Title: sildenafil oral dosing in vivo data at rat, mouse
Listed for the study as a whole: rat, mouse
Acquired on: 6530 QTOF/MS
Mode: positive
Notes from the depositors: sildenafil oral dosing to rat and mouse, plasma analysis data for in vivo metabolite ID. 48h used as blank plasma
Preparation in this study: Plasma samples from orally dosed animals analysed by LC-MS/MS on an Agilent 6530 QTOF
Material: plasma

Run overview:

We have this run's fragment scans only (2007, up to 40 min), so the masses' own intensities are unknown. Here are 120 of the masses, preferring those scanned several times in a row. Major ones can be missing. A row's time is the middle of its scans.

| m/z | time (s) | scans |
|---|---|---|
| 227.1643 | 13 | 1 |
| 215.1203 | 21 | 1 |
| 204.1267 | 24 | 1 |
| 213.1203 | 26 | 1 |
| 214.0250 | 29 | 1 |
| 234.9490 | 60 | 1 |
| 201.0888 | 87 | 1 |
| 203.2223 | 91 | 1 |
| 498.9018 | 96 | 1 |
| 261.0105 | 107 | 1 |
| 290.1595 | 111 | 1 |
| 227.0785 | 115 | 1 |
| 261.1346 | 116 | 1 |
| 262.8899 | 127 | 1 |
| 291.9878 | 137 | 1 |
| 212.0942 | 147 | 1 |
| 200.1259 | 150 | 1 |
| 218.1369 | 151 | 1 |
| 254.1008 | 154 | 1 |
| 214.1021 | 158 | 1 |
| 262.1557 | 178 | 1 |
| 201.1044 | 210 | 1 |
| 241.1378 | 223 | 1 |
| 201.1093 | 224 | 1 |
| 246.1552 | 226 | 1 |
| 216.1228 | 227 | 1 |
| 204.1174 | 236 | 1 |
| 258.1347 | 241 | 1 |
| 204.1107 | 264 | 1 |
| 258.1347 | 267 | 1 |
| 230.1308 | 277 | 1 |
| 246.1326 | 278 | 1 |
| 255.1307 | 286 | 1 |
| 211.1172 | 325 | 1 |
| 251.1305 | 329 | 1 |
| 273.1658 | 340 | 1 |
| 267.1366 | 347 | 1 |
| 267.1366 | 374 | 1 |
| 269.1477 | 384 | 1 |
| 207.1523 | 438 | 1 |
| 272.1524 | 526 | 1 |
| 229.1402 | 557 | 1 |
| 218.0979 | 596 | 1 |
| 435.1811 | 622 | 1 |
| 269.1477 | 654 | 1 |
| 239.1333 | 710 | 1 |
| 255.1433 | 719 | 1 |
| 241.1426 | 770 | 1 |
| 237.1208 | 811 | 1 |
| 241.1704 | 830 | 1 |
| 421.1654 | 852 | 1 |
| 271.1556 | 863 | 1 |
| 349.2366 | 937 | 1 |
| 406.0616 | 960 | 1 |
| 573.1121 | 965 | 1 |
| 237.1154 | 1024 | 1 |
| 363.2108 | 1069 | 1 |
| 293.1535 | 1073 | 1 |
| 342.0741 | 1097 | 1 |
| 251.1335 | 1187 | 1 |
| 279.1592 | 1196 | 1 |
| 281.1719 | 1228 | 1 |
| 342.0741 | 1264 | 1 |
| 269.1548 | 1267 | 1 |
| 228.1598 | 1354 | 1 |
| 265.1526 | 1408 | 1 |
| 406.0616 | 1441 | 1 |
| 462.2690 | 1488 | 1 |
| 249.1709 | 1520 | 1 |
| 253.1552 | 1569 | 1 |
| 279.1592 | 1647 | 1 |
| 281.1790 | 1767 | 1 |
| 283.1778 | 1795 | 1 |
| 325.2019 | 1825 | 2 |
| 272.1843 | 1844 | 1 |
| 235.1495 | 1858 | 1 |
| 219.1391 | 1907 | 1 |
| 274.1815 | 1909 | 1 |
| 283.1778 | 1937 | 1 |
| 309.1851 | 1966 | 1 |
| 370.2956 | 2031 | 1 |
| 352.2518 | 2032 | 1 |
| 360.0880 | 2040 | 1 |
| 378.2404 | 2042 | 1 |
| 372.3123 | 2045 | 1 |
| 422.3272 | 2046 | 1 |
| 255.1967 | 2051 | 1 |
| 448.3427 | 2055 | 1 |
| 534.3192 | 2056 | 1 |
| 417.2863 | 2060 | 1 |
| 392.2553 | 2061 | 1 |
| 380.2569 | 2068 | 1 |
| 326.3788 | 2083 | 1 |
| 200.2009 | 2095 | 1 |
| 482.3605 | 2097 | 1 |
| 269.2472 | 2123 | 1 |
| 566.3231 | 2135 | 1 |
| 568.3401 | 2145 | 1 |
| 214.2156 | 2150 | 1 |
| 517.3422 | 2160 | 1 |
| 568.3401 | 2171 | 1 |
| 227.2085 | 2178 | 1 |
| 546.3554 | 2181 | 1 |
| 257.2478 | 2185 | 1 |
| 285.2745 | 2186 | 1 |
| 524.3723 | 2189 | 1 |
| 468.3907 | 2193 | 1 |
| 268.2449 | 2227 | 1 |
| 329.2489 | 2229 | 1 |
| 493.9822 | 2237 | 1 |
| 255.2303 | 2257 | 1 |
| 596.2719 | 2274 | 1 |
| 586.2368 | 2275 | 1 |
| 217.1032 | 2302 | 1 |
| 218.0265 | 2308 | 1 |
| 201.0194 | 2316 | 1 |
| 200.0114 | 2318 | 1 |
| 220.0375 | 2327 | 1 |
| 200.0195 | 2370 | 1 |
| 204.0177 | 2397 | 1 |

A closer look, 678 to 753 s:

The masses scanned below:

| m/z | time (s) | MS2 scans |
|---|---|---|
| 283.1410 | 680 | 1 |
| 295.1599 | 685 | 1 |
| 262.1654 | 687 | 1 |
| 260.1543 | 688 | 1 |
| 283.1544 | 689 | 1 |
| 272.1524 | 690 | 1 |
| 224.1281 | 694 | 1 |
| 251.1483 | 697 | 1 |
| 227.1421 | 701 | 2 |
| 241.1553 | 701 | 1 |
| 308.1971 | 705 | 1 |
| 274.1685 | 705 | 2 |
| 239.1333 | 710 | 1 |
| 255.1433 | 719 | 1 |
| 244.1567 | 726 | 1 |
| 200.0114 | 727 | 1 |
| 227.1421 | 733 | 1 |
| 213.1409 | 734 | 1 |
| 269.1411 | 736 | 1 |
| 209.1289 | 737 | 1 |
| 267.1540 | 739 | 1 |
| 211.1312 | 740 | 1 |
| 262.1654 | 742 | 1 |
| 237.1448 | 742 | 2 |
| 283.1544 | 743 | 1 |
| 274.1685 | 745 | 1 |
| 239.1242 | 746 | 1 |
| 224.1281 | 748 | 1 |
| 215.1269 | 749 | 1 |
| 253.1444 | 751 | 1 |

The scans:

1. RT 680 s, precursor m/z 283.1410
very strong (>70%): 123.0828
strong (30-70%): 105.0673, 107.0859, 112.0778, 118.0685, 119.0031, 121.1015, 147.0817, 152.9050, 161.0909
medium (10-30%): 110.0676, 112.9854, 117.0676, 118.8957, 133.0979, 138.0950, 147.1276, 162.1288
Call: Low-mass fragments fit 121.1015 C9H13+, 107.0859 C8H11+. Formula: undetermined. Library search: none.

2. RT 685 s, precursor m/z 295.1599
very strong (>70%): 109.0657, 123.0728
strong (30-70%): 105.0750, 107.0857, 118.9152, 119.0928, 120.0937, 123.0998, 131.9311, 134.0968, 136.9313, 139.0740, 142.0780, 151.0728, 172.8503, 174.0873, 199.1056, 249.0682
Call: Low-mass fragments fit 174.0873 C6H12N3O3+, 134.0968 C9H12N+, 109.0657 C7H9O+. Formula: undetermined. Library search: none.

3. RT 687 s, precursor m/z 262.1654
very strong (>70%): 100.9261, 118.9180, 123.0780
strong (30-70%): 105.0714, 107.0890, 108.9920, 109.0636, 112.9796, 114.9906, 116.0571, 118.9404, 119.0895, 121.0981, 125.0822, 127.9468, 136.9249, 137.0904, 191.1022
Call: Low-mass fragments fit 125.0822 C5H9N4+. Formula: undetermined. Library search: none.

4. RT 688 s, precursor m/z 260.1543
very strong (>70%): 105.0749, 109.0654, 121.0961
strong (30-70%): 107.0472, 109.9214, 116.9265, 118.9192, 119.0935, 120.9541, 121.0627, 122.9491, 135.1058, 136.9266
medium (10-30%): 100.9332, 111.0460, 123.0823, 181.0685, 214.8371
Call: Low-mass fragments fit 109.0654 C7H9O+. Formula: undetermined. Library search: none.

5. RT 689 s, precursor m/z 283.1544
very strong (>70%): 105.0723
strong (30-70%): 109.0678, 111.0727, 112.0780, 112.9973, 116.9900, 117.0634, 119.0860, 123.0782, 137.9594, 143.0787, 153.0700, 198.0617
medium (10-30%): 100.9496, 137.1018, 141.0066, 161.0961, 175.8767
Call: Tentative composition C15H23O5+. Some main peaks are unassigned, so the spectrum may be mixed.

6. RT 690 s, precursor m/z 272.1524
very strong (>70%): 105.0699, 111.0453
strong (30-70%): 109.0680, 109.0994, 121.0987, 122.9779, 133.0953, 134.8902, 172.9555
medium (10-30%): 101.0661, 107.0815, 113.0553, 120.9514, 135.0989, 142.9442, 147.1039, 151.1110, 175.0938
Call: Low-mass fragments fit 105.0699 C8H9+. Formula: undetermined. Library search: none.

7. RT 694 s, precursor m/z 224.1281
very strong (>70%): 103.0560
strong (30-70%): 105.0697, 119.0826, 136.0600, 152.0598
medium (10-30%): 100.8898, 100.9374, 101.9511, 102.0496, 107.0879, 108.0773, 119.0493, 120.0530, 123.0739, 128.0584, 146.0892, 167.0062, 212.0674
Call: Tentative composition C12H18NO3+. Some main peaks are unassigned, so the spectrum may be mixed.

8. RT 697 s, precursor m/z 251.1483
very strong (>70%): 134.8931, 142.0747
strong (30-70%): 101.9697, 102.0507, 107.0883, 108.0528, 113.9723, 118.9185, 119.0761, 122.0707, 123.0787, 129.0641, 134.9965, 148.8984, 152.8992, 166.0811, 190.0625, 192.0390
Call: Low-mass fragments fit 122.0707 C6H8N3+. Formula: undetermined. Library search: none.

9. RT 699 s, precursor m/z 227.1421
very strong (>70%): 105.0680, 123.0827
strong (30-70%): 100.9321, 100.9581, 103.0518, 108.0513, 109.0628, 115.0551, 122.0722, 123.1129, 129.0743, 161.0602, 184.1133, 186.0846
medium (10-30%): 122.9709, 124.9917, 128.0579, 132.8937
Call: Low-mass fragments fit 115.0551 C9H7+. Formula: undetermined. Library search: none.

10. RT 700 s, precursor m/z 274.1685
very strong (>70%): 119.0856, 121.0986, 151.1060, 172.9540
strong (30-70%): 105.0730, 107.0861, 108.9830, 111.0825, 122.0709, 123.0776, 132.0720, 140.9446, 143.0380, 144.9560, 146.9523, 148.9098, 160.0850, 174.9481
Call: Low-mass fragments fit 107.0861 C8H11+. Formula: undetermined. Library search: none.

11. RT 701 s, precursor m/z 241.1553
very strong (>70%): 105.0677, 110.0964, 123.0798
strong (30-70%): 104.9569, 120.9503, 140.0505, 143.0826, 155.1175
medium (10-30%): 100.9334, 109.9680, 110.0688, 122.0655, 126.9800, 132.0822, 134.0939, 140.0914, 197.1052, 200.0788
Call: Tentative composition C12H21N2O3+. Some main peaks are unassigned, so the spectrum may be mixed.

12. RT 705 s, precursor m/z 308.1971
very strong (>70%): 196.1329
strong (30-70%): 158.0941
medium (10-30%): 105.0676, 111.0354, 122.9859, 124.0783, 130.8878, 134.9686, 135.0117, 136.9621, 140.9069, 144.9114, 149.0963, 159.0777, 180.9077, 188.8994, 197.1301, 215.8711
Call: Tentative composition C16H26N3O3+. Some main peaks are unassigned, so the spectrum may be mixed.

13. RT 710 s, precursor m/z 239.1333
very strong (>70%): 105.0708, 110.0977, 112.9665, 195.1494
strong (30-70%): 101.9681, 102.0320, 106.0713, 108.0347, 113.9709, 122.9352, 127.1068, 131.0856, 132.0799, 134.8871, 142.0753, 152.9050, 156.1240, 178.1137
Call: Low-mass fragments fit 105.0708 C8H9+. Formula: undetermined. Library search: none.

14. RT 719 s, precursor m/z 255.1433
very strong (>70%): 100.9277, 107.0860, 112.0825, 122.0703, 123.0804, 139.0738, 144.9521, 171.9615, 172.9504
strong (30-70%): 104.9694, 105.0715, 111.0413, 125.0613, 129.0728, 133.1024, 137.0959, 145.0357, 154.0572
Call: Low-mass fragments fit 107.0860 C8H11+. Formula: undetermined. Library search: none.

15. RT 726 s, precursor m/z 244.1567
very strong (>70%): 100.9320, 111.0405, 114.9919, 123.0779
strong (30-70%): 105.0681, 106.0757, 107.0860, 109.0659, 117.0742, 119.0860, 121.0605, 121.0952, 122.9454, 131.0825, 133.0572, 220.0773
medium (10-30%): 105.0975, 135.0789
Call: Low-mass fragments fit 107.0860 C8H11+. Formula: undetermined. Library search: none.

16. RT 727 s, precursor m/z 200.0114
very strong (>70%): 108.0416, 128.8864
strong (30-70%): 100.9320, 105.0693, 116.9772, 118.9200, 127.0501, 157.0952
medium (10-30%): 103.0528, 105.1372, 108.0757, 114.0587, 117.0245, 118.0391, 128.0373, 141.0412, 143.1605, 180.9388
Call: Formula: undetermined. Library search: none.

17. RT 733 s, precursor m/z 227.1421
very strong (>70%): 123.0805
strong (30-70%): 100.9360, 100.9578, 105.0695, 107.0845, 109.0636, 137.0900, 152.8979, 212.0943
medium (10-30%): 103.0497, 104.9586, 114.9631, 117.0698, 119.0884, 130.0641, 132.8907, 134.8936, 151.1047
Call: Low-mass fragments fit 117.0698 C9H9+, 105.0695 C8H9+. Formula: undetermined. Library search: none.

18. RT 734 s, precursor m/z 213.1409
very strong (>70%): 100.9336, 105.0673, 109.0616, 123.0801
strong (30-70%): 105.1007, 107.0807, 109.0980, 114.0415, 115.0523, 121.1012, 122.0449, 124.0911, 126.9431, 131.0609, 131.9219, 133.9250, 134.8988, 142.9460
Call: Low-mass fragments fit 131.0609 C8H7N2+, 121.1012 C9H13+. Formula: undetermined. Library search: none.

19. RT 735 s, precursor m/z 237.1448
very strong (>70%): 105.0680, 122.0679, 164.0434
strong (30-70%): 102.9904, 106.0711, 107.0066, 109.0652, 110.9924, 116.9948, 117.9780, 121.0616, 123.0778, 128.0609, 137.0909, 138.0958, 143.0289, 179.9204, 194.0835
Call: Formula: undetermined. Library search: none.

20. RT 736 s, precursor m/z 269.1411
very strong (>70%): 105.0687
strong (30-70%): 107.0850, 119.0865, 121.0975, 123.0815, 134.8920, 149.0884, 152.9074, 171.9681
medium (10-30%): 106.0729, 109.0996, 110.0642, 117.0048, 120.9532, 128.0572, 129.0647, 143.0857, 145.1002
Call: Low-mass fragments fit 107.0850 C8H11+. Formula: undetermined. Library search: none.

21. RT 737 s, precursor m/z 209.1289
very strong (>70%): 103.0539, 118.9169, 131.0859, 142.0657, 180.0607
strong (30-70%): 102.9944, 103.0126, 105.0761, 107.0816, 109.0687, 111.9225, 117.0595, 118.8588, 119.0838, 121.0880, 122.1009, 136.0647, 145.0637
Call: Tentative composition C11H17N2O2+. Some main peaks are unassigned, so the spectrum may be mixed.

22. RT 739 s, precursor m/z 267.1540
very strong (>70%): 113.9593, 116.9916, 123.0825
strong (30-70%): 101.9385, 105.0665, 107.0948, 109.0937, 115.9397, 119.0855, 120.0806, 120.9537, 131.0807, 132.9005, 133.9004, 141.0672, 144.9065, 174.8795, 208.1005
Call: Low-mass fragments fit 120.0806 C8H10N+, 119.0855 C9H11+. Formula: undetermined. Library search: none.

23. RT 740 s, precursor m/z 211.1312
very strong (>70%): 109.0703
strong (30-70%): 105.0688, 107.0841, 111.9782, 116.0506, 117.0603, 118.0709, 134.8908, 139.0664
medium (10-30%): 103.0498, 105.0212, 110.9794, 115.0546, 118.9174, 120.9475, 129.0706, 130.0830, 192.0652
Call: Formula: undetermined. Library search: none.

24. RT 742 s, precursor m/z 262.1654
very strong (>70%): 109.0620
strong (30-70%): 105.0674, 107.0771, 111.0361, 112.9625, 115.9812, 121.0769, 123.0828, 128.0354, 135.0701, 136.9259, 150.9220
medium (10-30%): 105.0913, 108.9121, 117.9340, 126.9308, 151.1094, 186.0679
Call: Low-mass fragments fit 105.0913 C5H13O2+. Formula: undetermined. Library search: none.

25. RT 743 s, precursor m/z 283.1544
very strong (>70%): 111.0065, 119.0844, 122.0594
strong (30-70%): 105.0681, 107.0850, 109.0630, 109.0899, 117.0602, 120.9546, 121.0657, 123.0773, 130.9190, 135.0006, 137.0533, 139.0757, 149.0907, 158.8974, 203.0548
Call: Composition C15H23O5+; not identified further. A better scan would help confirm this. Some main peaks are unassigned, so the spectrum may be mixed.

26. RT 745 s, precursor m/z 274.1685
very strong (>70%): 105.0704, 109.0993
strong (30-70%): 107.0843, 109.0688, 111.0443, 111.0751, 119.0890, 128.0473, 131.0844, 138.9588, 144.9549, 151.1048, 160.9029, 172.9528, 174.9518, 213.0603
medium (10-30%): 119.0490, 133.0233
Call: Formula: undetermined. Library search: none.

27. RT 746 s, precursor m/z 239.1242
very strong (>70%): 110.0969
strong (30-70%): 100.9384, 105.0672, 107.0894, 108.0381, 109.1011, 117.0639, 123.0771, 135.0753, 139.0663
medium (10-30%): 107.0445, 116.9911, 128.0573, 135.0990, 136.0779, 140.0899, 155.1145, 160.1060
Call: Low-mass fragments fit 109.1011 C8H13+. Formula: undetermined. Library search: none.

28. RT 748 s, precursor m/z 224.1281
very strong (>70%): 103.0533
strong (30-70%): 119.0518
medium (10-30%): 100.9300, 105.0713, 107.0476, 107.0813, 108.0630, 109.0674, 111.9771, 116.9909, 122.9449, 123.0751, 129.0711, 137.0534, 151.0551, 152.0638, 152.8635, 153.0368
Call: Tentative composition C12H18NO3+. Some main peaks are unassigned, so the spectrum may be mixed.

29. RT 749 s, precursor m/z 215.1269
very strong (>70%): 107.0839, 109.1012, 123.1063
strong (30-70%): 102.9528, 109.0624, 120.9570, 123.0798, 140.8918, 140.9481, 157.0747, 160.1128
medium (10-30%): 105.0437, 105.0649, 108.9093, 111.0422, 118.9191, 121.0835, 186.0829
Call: Low-mass fragments fit 109.1012 C8H13+. Formula: undetermined. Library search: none.

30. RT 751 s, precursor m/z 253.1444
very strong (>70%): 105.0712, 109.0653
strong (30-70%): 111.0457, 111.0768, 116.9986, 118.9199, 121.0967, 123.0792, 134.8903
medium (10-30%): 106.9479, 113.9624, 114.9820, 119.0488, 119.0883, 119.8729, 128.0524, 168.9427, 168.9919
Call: Tentative composition C14H21O4+. The call may need more than this one scan. Some main peaks are unassigned, so the spectrum may be mixed.

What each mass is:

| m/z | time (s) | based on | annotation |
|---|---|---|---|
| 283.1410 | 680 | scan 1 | not assigned |
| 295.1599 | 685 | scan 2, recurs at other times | not assigned (perhaps background, or a peak's tail) |
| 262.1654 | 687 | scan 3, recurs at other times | not assigned (perhaps background, or a peak's tail) |
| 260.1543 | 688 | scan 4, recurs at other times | not assigned (perhaps background, or a peak's tail) |
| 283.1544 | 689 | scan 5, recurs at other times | tentatively C15H23O5+ (the spectrum may be mixed) (perhaps background, or a peak's tail) |
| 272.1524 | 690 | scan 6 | not assigned |
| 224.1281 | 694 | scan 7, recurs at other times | tentatively C12H18NO3+ (the spectrum may be mixed) (perhaps background, or a peak's tail) |
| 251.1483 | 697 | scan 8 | not assigned |
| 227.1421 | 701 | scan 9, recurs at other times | not assigned (perhaps background, or a peak's tail) |
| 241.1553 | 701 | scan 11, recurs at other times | tentatively C12H21N2O3+ (the spectrum may be mixed) (perhaps background, or a peak's tail) |
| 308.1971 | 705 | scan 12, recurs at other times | tentatively C16H26N3O3+ (the spectrum may be mixed) (perhaps background, or a peak's tail) |
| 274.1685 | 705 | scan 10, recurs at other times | not assigned (perhaps background, or a peak's tail) |
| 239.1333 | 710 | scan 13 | not assigned |
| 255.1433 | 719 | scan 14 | not assigned |
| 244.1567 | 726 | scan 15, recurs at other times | not assigned (perhaps background, or a peak's tail) |
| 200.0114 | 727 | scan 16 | not assigned |
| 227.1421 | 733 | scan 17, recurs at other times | not assigned (perhaps background, or a peak's tail) |
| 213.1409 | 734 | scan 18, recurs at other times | not assigned (perhaps background, or a peak's tail) |
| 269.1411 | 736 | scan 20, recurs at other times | not assigned (perhaps background, or a peak's tail) |
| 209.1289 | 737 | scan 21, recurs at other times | tentatively C11H17N2O2+ (the spectrum may be mixed) (perhaps background, or a peak's tail) |
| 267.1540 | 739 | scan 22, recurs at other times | not assigned (perhaps background, or a peak's tail) |
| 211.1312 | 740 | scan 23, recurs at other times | not assigned (perhaps background, or a peak's tail) |
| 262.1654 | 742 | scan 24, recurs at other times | not assigned (perhaps background, or a peak's tail) |
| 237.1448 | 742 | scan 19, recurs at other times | not assigned (perhaps background, or a peak's tail) |
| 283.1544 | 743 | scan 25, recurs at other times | probably C15H23O5+ (the spectrum may be mixed) (perhaps background, or a peak's tail) |
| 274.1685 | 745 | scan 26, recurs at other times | not assigned (perhaps background, or a peak's tail) |
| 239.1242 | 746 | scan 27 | not assigned |
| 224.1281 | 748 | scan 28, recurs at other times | tentatively C12H18NO3+ (the spectrum may be mixed) (perhaps background, or a peak's tail) |
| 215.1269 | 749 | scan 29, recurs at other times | not assigned (perhaps background, or a peak's tail) |
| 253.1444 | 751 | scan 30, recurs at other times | tentatively C14H21O4+ (the spectrum may be mixed) (perhaps background, or a peak's tail) |